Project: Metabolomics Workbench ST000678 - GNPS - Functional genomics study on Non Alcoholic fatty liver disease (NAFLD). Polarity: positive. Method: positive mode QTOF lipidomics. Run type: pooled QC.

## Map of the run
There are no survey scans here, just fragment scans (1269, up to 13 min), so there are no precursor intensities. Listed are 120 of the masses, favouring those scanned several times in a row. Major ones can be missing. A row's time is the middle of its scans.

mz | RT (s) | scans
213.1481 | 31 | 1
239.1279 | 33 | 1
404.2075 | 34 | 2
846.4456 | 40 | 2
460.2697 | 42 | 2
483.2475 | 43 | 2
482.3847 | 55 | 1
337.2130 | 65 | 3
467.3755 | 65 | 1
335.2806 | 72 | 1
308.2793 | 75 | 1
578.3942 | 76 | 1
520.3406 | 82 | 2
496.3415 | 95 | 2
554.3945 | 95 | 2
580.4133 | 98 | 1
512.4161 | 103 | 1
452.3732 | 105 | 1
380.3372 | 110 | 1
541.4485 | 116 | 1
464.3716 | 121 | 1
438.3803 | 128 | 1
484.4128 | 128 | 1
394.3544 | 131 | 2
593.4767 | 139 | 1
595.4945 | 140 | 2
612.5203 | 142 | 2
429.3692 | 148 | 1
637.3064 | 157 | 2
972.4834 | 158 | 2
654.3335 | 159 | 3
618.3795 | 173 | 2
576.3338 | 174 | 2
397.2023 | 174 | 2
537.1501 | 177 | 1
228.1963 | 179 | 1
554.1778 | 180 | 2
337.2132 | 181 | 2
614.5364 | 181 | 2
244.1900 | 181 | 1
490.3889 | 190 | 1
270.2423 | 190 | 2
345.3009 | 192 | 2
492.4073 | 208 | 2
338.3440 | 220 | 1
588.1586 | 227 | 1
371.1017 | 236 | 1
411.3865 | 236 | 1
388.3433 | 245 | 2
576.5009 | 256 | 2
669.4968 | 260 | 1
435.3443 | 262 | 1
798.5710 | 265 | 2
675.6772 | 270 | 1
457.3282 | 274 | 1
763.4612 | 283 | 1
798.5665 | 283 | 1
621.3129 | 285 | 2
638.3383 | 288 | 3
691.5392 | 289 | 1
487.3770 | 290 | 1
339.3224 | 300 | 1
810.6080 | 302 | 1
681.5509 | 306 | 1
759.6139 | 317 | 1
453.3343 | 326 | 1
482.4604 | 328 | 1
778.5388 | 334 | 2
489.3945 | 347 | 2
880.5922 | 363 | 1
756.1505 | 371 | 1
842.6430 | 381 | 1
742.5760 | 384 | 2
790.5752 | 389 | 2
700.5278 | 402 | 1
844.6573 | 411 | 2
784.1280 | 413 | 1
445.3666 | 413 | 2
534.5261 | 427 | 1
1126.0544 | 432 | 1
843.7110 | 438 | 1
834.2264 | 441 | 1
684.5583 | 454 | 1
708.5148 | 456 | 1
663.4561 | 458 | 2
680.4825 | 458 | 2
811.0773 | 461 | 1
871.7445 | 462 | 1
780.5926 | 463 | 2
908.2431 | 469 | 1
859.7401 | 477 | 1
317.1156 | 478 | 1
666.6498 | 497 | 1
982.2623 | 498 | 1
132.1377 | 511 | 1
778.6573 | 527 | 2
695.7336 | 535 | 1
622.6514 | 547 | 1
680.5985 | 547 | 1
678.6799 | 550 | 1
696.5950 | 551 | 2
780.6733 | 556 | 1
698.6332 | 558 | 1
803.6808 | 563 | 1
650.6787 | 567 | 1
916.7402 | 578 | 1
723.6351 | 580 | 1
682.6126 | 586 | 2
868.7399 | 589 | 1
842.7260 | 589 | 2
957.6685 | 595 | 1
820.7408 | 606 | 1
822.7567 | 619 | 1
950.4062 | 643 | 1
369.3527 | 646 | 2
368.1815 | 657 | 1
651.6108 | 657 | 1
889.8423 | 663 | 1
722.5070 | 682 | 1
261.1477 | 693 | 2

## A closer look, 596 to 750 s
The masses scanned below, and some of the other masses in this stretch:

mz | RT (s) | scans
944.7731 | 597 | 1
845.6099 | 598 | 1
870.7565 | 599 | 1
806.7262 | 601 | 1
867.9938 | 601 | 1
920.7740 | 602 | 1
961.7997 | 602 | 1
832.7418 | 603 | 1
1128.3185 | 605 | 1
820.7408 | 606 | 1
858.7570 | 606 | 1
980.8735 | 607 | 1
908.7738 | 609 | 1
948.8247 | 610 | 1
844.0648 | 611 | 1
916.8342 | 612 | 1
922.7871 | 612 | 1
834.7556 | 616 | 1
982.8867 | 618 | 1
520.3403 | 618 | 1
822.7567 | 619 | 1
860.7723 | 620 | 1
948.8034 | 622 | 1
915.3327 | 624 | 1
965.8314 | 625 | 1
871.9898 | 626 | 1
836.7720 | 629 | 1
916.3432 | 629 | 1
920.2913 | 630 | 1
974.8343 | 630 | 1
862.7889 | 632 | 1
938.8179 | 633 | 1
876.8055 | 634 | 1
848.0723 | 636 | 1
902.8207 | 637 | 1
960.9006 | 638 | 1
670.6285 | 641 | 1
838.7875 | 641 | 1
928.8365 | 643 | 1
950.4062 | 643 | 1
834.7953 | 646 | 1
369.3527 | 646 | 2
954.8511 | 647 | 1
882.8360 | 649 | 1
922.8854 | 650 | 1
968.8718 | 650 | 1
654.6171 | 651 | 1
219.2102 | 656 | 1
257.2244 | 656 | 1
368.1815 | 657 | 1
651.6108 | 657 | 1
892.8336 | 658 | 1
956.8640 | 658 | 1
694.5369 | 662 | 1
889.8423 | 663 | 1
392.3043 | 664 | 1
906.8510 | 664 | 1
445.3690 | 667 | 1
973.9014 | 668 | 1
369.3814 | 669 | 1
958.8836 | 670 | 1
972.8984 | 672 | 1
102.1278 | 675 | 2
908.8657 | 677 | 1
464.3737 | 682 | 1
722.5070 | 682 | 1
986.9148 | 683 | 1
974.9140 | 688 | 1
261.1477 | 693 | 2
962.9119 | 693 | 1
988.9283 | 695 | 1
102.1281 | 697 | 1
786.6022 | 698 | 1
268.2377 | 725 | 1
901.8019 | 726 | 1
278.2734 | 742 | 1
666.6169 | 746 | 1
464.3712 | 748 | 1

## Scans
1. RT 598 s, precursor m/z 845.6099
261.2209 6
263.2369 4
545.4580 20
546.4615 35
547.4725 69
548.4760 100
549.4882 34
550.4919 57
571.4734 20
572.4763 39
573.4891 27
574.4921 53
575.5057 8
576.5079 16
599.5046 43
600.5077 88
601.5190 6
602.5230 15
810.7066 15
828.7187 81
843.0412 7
Ion formula probably C50H85O10+. This spectrum alone may not be enough to confirm it.
Assigned peaks: m/z 261.2209 C18H29O+ | m/z 263.2369 C18H31O+ | m/z 545.4580 C35H61O4+ | m/z 546.4615 C35H62O4+• | m/z 547.4725 C35H63O4+ | m/z 548.4760 C35H64O4+• | m/z 549.4882 C35H65O4+ | m/z 571.4734 C37H63O4+ | m/z 572.4763 C37H64O4+• | m/z 573.4891 C37H65O4+ | m/z 574.4921 C37H66O4+• | m/z 575.5057 C37H67O4+ | m/z 576.5079 C37H68O4+• | m/z 599.5046 C39H67O4+ | m/z 600.5077 C39H68O4+• | m/z 601.5190 C39H69O4+ | m/z 602.5230 C39H70O4+•
Structure candidates for C25H42O5 [2M+H]+, most likely first: Cholic Acid, Methyl Ester, COC(=O)CCC(C)C1CCC2C3C(O)CC4CC(O)CCC4(C)C3CC(O)C12C 0.11 | something else 0.89

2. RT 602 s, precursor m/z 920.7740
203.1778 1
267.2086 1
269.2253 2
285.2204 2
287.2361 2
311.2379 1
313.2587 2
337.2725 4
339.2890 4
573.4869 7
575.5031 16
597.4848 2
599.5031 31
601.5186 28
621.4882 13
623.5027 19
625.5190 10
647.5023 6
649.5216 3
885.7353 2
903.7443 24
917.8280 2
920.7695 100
[M+NH4]+ of TG 56:8, C59H98O6 (rule-based lipid annotation).
Assigned peaks: m/z 203.1778 C15H23+ | m/z 267.2086 C20H27+ | m/z 269.2253 C20H29+ | m/z 285.2204 C20H29O+ | m/z 287.2361 C20H31O+ | m/z 311.2379 C22H31O+ | m/z 337.2725 C21H37O3+ | m/z 339.2890 C21H39O3+ | m/z 573.4869 C37H65O4+ | m/z 575.5031 C37H67O4+ | m/z 597.4848 C39H65O4+ | m/z 599.5031 C39H67O4+ | m/z 601.5186 C39H69O4+ | m/z 621.4882 C41H65O4+ | m/z 623.5027 C41H67O4+ | m/z 625.5190 C41H69O4+ | m/z 647.5023 C43H67O4+ | m/z 649.5216 C43H69O4+ | m/z 885.7353 C59H97O5+ loss of H2O + NH3 | m/z 903.7443 C59H99O6+ loss of NH3 | m/z 920.7695 C59H102NO6+ (precursor)

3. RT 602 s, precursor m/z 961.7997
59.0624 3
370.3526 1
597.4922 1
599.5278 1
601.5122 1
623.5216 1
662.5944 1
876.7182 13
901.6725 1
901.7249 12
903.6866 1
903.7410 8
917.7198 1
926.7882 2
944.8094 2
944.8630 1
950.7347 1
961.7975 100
The ion is C61H105N2O6+. This ion alone may not settle the call.
Assigned peaks: m/z 623.5216 C38H71O6+ | m/z 876.7182 C60H94NO3+ | m/z 901.7249 C59H97O6+ loss of C2H8N2 | m/z 903.7410 C59H99O6+ loss of C2H6N2 | m/z 926.7882 C61H102N2O4+• | m/z 961.7975 C61H105N2O6+ (precursor)

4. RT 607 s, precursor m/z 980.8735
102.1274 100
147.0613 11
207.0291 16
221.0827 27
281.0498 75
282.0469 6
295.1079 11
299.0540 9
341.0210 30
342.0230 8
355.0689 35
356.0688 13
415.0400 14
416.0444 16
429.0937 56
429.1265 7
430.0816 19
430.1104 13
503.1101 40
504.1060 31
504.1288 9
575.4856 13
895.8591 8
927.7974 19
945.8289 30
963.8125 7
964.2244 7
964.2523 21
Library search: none. No confident formula. Losses from the precursor: H2O + NH3 to 945.8289. By mass alone: 102.1274 C6H16N+.

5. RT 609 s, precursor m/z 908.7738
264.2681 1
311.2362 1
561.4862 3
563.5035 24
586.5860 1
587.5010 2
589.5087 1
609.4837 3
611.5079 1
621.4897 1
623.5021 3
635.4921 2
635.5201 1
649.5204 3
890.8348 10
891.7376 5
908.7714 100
triacylglycerol; TG 55:7; C58H98O6; [M+NH4]+.
Assigned peaks: m/z 264.2681 C18H34N+ | m/z 311.2362 C22H31O+ | m/z 561.4862 C36H65O4+ | m/z 563.5035 C36H67O4+ | m/z 587.5010 C38H67O4+ | m/z 609.4837 C40H65O4+ | m/z 621.4897 C41H65O4+ | m/z 623.5021 C41H67O4+ | m/z 635.5201 C39H71O6+ | m/z 649.5204 C43H69O4+ | m/z 891.7376 C58H99O6+ loss of NH3 | m/z 908.7714 C58H102NO6+ (precursor)

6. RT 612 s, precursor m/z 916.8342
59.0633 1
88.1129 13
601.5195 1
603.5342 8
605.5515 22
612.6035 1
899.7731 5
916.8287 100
The ion is C58H110NO6+. Class: Glycerolipids.
Assigned peaks: m/z 601.5195 C39H69O4+ | m/z 603.5342 C39H71O4+ | m/z 605.5515 C39H73O4+ | m/z 916.8287 C58H110NO6+ (precursor)

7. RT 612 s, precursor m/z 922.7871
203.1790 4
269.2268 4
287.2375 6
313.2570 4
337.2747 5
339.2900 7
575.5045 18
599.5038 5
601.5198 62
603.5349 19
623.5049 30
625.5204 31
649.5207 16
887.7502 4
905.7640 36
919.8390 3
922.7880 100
Lipid: TG 56:7 (C59H100O6, [M+NH4]+).
Assigned peaks: m/z 203.1790 C15H23+ | m/z 269.2268 C20H29+ | m/z 287.2375 C20H31O+ | m/z 337.2747 C21H37O3+ | m/z 339.2900 C21H39O3+ | m/z 575.5045 C37H67O4+ | m/z 599.5038 C39H67O4+ | m/z 601.5198 C39H69O4+ | m/z 603.5349 C39H71O4+ | m/z 623.5049 C41H67O4+ | m/z 625.5204 C41H69O4+ | m/z 649.5207 C43H69O4+ | m/z 887.7502 C59H99O5+ loss of H2O + NH3 | m/z 905.7640 C59H101O6+ loss of NH3 | m/z 922.7880 C59H104NO6+ (precursor)

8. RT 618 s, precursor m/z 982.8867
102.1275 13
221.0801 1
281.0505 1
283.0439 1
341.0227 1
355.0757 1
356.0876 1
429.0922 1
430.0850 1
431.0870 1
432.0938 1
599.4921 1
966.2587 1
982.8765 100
Ion formula probably C63H116NO6+. This scan alone may not settle the call.
Assigned peaks: m/z 221.0801 C12H13O4+ | m/z 982.8765 C63H116NO6+ (precursor)

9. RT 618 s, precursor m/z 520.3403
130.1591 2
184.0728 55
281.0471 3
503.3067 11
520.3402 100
Ion C26H51NO7P+, likely [M+H]+ of C26H50NO7P; structure open. Class: Glycerophospholipids.
Assigned peaks: m/z 130.1591 C8H20N+ | m/z 184.0728 C5H15NO4P+ | m/z 520.3402 C26H51NO7P+ (precursor)

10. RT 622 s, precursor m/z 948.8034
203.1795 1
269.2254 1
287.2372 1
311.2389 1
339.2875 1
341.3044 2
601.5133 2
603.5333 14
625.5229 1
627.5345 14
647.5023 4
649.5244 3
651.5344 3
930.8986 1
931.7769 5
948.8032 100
The ion is C61H106NO6+. Class: Glycerolipids.
Assigned peaks: m/z 203.1795 C15H23+ | m/z 269.2254 C20H29+ | m/z 287.2372 C20H31O+ | m/z 339.2875 C21H39O3+ | m/z 341.3044 C21H41O3+ | m/z 603.5333 C39H71O4+ | m/z 627.5345 C41H71O4+ | m/z 647.5023 C43H67O4+ | m/z 649.5244 C39H71NO6+• | m/z 651.5344 C43H71O4+ | m/z 931.7769 C61H103O6+ loss of NH3 | m/z 948.8032 C61H106NO6+ (precursor)

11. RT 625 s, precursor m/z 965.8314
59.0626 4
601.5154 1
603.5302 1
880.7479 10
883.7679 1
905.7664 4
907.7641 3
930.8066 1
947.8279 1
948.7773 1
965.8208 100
The ion is C61H109N2O6+. This ion alone may not settle the call.
Assigned peaks: m/z 880.7479 C60H98NO3+ | m/z 905.7664 C58H101N2O5+ loss of C3H8O | m/z 907.7641 C58H101NO6+• | m/z 965.8208 C61H109N2O6+ (precursor)

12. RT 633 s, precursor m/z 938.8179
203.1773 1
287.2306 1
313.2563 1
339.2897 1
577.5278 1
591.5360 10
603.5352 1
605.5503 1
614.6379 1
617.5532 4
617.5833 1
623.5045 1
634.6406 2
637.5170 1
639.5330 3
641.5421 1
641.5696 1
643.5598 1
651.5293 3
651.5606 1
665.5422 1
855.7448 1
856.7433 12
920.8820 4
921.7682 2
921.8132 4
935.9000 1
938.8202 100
Formula only (level 4): ion C60H108NO6+; adduct uncertain.
Assigned peaks: m/z 339.2897 C21H39O3+ | m/z 591.5360 C38H71O4+ | m/z 603.5352 C39H71O4+ | m/z 605.5503 C39H73O4+ | m/z 617.5833 C41H77O3+ | m/z 623.5045 C41H67O4+ | m/z 634.6406 C46H82+• | m/z 637.5170 C42H69O4+ | m/z 639.5330 C42H71O4+ | m/z 641.5696 C39H77O6+ | m/z 651.5293 C43H71O4+ | m/z 855.7448 C55H99O6+ loss of C5H9N | m/z 856.7433 C54H98NO6+ loss of C6H10 | m/z 921.8132 C60H107NO5+• | m/z 938.8202 C60H108NO6+ (precursor)

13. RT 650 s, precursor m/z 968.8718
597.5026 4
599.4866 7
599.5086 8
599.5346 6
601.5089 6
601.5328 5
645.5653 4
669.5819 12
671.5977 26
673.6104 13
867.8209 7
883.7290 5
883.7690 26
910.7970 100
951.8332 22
Ion formula probably C62H114NO6+.
Assigned peaks: m/z 599.5346 C40H71O3+ | m/z 669.5819 C44H77O4+ | m/z 671.5977 C44H79O4+ | m/z 673.6104 C44H81O4+ | m/z 883.7690 C57H103O6+ loss of C5H11N | m/z 910.7970 C59H106O6+• | m/z 951.8332 C62H111O6+ loss of NH3

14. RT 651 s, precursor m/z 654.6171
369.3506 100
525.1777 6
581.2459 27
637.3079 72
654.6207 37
CE 17:1, C44H76O2, [M+NH4]+; cholesteryl ester by its class-specific fragments.
Assigned peaks: m/z 369.3506 C27H45+ | m/z 654.6207 C44H80NO2+ (precursor)

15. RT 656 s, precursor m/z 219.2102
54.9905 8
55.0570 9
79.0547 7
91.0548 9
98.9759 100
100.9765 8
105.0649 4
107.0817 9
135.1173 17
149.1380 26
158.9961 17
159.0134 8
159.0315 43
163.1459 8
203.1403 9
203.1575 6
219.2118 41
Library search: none. No confident formula. By mass alone: 135.1173 C10H15+, 91.0548 C7H7+, 79.0547 C6H7+.

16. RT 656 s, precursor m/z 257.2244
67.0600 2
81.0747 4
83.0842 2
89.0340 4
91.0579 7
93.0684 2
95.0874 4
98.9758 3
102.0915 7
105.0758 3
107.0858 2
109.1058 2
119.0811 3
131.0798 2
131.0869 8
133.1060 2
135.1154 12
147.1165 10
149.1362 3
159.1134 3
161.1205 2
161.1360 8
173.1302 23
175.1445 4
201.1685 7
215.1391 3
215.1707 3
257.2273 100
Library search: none. No confident formula. By mass alone: 147.1165 C11H15+, 107.0858 C8H11+.

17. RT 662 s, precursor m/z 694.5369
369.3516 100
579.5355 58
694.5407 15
A weak lead: PA 34:0, C37H73O8P, [M+NH4]+.
Assigned peaks: m/z 369.3516 C27H45+ | m/z 694.5407 C37H77NO8P+ (precursor)

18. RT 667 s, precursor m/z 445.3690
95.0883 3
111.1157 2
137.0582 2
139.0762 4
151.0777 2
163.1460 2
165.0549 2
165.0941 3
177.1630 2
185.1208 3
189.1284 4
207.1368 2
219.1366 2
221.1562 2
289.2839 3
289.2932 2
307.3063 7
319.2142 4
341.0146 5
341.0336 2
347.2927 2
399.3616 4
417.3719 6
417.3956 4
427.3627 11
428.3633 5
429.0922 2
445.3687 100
Ion formula probably C29H49O3+.

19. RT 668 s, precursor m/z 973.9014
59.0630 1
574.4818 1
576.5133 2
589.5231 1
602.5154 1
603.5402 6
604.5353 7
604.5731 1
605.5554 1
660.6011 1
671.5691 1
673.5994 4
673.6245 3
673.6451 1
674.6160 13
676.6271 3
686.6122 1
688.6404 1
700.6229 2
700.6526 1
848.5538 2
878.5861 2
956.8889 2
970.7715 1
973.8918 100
The ion is C62H118NO6+. Class: Glycerolipids. The selected precursor is its M+1 isotope peak.

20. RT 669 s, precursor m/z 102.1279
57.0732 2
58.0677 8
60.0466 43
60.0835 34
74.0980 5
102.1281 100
Ion formula probably C6H16N+.

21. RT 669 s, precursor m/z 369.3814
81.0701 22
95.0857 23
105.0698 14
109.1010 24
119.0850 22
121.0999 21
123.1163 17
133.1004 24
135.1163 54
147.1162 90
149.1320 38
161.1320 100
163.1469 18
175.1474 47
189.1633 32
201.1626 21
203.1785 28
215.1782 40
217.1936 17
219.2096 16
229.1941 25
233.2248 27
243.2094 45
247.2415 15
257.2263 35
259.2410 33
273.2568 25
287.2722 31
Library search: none. No confident formula. By mass alone: 161.1320 C12H17+, 149.1320 C11H17+, 147.1162 C11H15+, 135.1163 C10H15+, 133.1004 C10H13+, 123.1163 C9H15+, 119.0850 C9H11+, 109.1010 C8H13+, 105.0698 C8H9+, 95.0857 C7H11+, 81.0701 C6H9+.

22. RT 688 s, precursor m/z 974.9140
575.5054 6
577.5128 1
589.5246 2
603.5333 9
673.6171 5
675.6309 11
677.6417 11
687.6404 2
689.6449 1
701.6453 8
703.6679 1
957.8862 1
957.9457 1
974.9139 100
The ion is C62H120NO6+. Class: Glycerolipids.
Assigned peaks: m/z 575.5054 C37H67O4+ | m/z 603.5333 C39H71O4+ | m/z 675.6309 C44H83O4+ | m/z 677.6417 C44H85O4+ | m/z 689.6449 C45H85O4+ | m/z 701.6453 C46H85O4+ | m/z 957.8862 C62H117O6+ loss of NH3 | m/z 974.9139 C62H120NO6+ (precursor)

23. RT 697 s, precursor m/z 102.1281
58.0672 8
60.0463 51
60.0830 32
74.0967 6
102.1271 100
Ion formula probably C6H16N+.

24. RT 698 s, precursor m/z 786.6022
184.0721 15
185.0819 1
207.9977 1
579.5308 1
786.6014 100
The ion is C44H85NO8P+. Class: Glycerophospholipids.
Assigned peaks: m/z 184.0721 C5H15NO4P+ | m/z 579.5308 C37H71O4+ | m/z 786.6014 C44H85NO8P+ (precursor)

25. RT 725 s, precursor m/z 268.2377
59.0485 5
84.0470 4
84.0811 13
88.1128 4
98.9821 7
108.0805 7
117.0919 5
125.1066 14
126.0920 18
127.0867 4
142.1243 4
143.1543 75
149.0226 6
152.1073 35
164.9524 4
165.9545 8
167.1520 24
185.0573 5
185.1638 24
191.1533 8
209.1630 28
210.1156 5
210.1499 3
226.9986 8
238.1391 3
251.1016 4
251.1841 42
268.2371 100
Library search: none. No confident formula. Losses from the precursor: C3H9N to 209.1630. By mass alone: 152.1073 C9H14NO+, 143.1543 C8H19N2+, 126.0920 C7H12NO+, 125.1066 C7H13N2+, 108.0805 C7H10N+, 84.0811 C5H10N+, 59.0485 C3H7O+. Often a marker: 84.0811 (lysine or pipecolate immonium); isomers are possible.

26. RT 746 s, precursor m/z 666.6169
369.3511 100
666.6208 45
Level 3: CE 18:2 | C45H76O2 | [M+NH4]+.
Assigned peaks: m/z 369.3511 C27H45+ | m/z 666.6208 C45H80NO2+ (precursor)

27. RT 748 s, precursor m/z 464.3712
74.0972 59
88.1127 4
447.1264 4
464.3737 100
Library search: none. No confident formula. By mass alone: 88.1127 C5H14N+, 74.0972 C4H12N+.

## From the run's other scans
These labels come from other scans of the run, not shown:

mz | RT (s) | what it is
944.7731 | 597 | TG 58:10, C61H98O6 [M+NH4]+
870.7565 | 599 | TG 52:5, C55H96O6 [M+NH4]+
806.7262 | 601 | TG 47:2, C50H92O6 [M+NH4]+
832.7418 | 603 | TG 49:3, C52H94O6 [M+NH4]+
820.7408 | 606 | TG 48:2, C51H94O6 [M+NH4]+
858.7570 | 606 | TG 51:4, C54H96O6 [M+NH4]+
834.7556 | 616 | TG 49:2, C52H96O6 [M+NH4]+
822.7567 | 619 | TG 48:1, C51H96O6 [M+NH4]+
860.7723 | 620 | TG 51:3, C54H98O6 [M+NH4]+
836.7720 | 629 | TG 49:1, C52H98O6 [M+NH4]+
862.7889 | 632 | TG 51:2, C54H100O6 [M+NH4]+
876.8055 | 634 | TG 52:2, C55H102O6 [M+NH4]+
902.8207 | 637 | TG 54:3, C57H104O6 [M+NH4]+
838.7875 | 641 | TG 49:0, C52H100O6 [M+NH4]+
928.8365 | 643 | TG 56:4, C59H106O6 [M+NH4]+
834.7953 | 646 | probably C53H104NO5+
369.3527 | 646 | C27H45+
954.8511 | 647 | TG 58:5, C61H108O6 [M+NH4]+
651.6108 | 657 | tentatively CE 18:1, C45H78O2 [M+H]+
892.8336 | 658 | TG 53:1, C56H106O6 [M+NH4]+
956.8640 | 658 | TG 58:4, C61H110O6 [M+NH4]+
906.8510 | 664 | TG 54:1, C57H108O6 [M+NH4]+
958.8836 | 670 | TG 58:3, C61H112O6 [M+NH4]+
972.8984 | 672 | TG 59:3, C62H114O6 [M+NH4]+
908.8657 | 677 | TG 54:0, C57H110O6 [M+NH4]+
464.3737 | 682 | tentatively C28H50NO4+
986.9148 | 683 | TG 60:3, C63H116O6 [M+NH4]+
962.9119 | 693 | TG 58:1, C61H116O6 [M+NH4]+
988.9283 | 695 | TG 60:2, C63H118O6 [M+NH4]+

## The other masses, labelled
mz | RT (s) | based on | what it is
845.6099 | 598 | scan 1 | tentatively C50H85O10+
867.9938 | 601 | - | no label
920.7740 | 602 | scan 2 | TG 56:8, C59H98O6 [M+NH4]+
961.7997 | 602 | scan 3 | probably C61H105N2O6+
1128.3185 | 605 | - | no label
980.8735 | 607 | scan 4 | no label
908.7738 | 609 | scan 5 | TG 55:7, C58H98O6 [M+NH4]+
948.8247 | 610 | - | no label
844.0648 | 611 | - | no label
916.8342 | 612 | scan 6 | C58H110NO6+
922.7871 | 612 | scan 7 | TG 56:7, C59H100O6 [M+NH4]+
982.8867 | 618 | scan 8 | tentatively C63H116NO6+
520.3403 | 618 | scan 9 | probably C26H50NO7P [M+H]+
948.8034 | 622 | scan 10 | C61H106NO6+
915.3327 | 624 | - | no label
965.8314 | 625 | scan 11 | probably C61H109N2O6+
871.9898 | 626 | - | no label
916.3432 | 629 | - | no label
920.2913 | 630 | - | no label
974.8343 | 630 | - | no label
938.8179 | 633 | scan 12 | C60H108NO6+
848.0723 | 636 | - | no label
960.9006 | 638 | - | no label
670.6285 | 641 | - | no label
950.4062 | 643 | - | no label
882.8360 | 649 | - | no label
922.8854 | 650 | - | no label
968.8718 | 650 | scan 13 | tentatively C62H114NO6+
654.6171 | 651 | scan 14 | CE 17:1, C44H76O2 [M+NH4]+
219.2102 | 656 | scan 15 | no label
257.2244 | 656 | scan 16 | no label
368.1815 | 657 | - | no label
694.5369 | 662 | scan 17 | tentatively PA 34:0, C37H73O8P [M+NH4]+
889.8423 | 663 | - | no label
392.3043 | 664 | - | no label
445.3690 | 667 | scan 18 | tentatively C29H49O3+
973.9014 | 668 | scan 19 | perhaps an isotope peak of C62H118NO6+
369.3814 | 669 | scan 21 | no label
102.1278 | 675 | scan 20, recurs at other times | tentatively C6H16N+ (perhaps background, or a peak's tail)
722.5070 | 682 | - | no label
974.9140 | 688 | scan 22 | C62H120NO6+
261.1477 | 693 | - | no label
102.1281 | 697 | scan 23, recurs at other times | tentatively C6H16N+ (perhaps background, or a peak's tail)
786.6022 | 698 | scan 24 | C44H85NO8P+
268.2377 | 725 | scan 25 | no label
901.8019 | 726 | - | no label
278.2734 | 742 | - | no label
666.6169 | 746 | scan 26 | CE 18:2, C45H76O2 [M+NH4]+
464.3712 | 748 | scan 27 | no label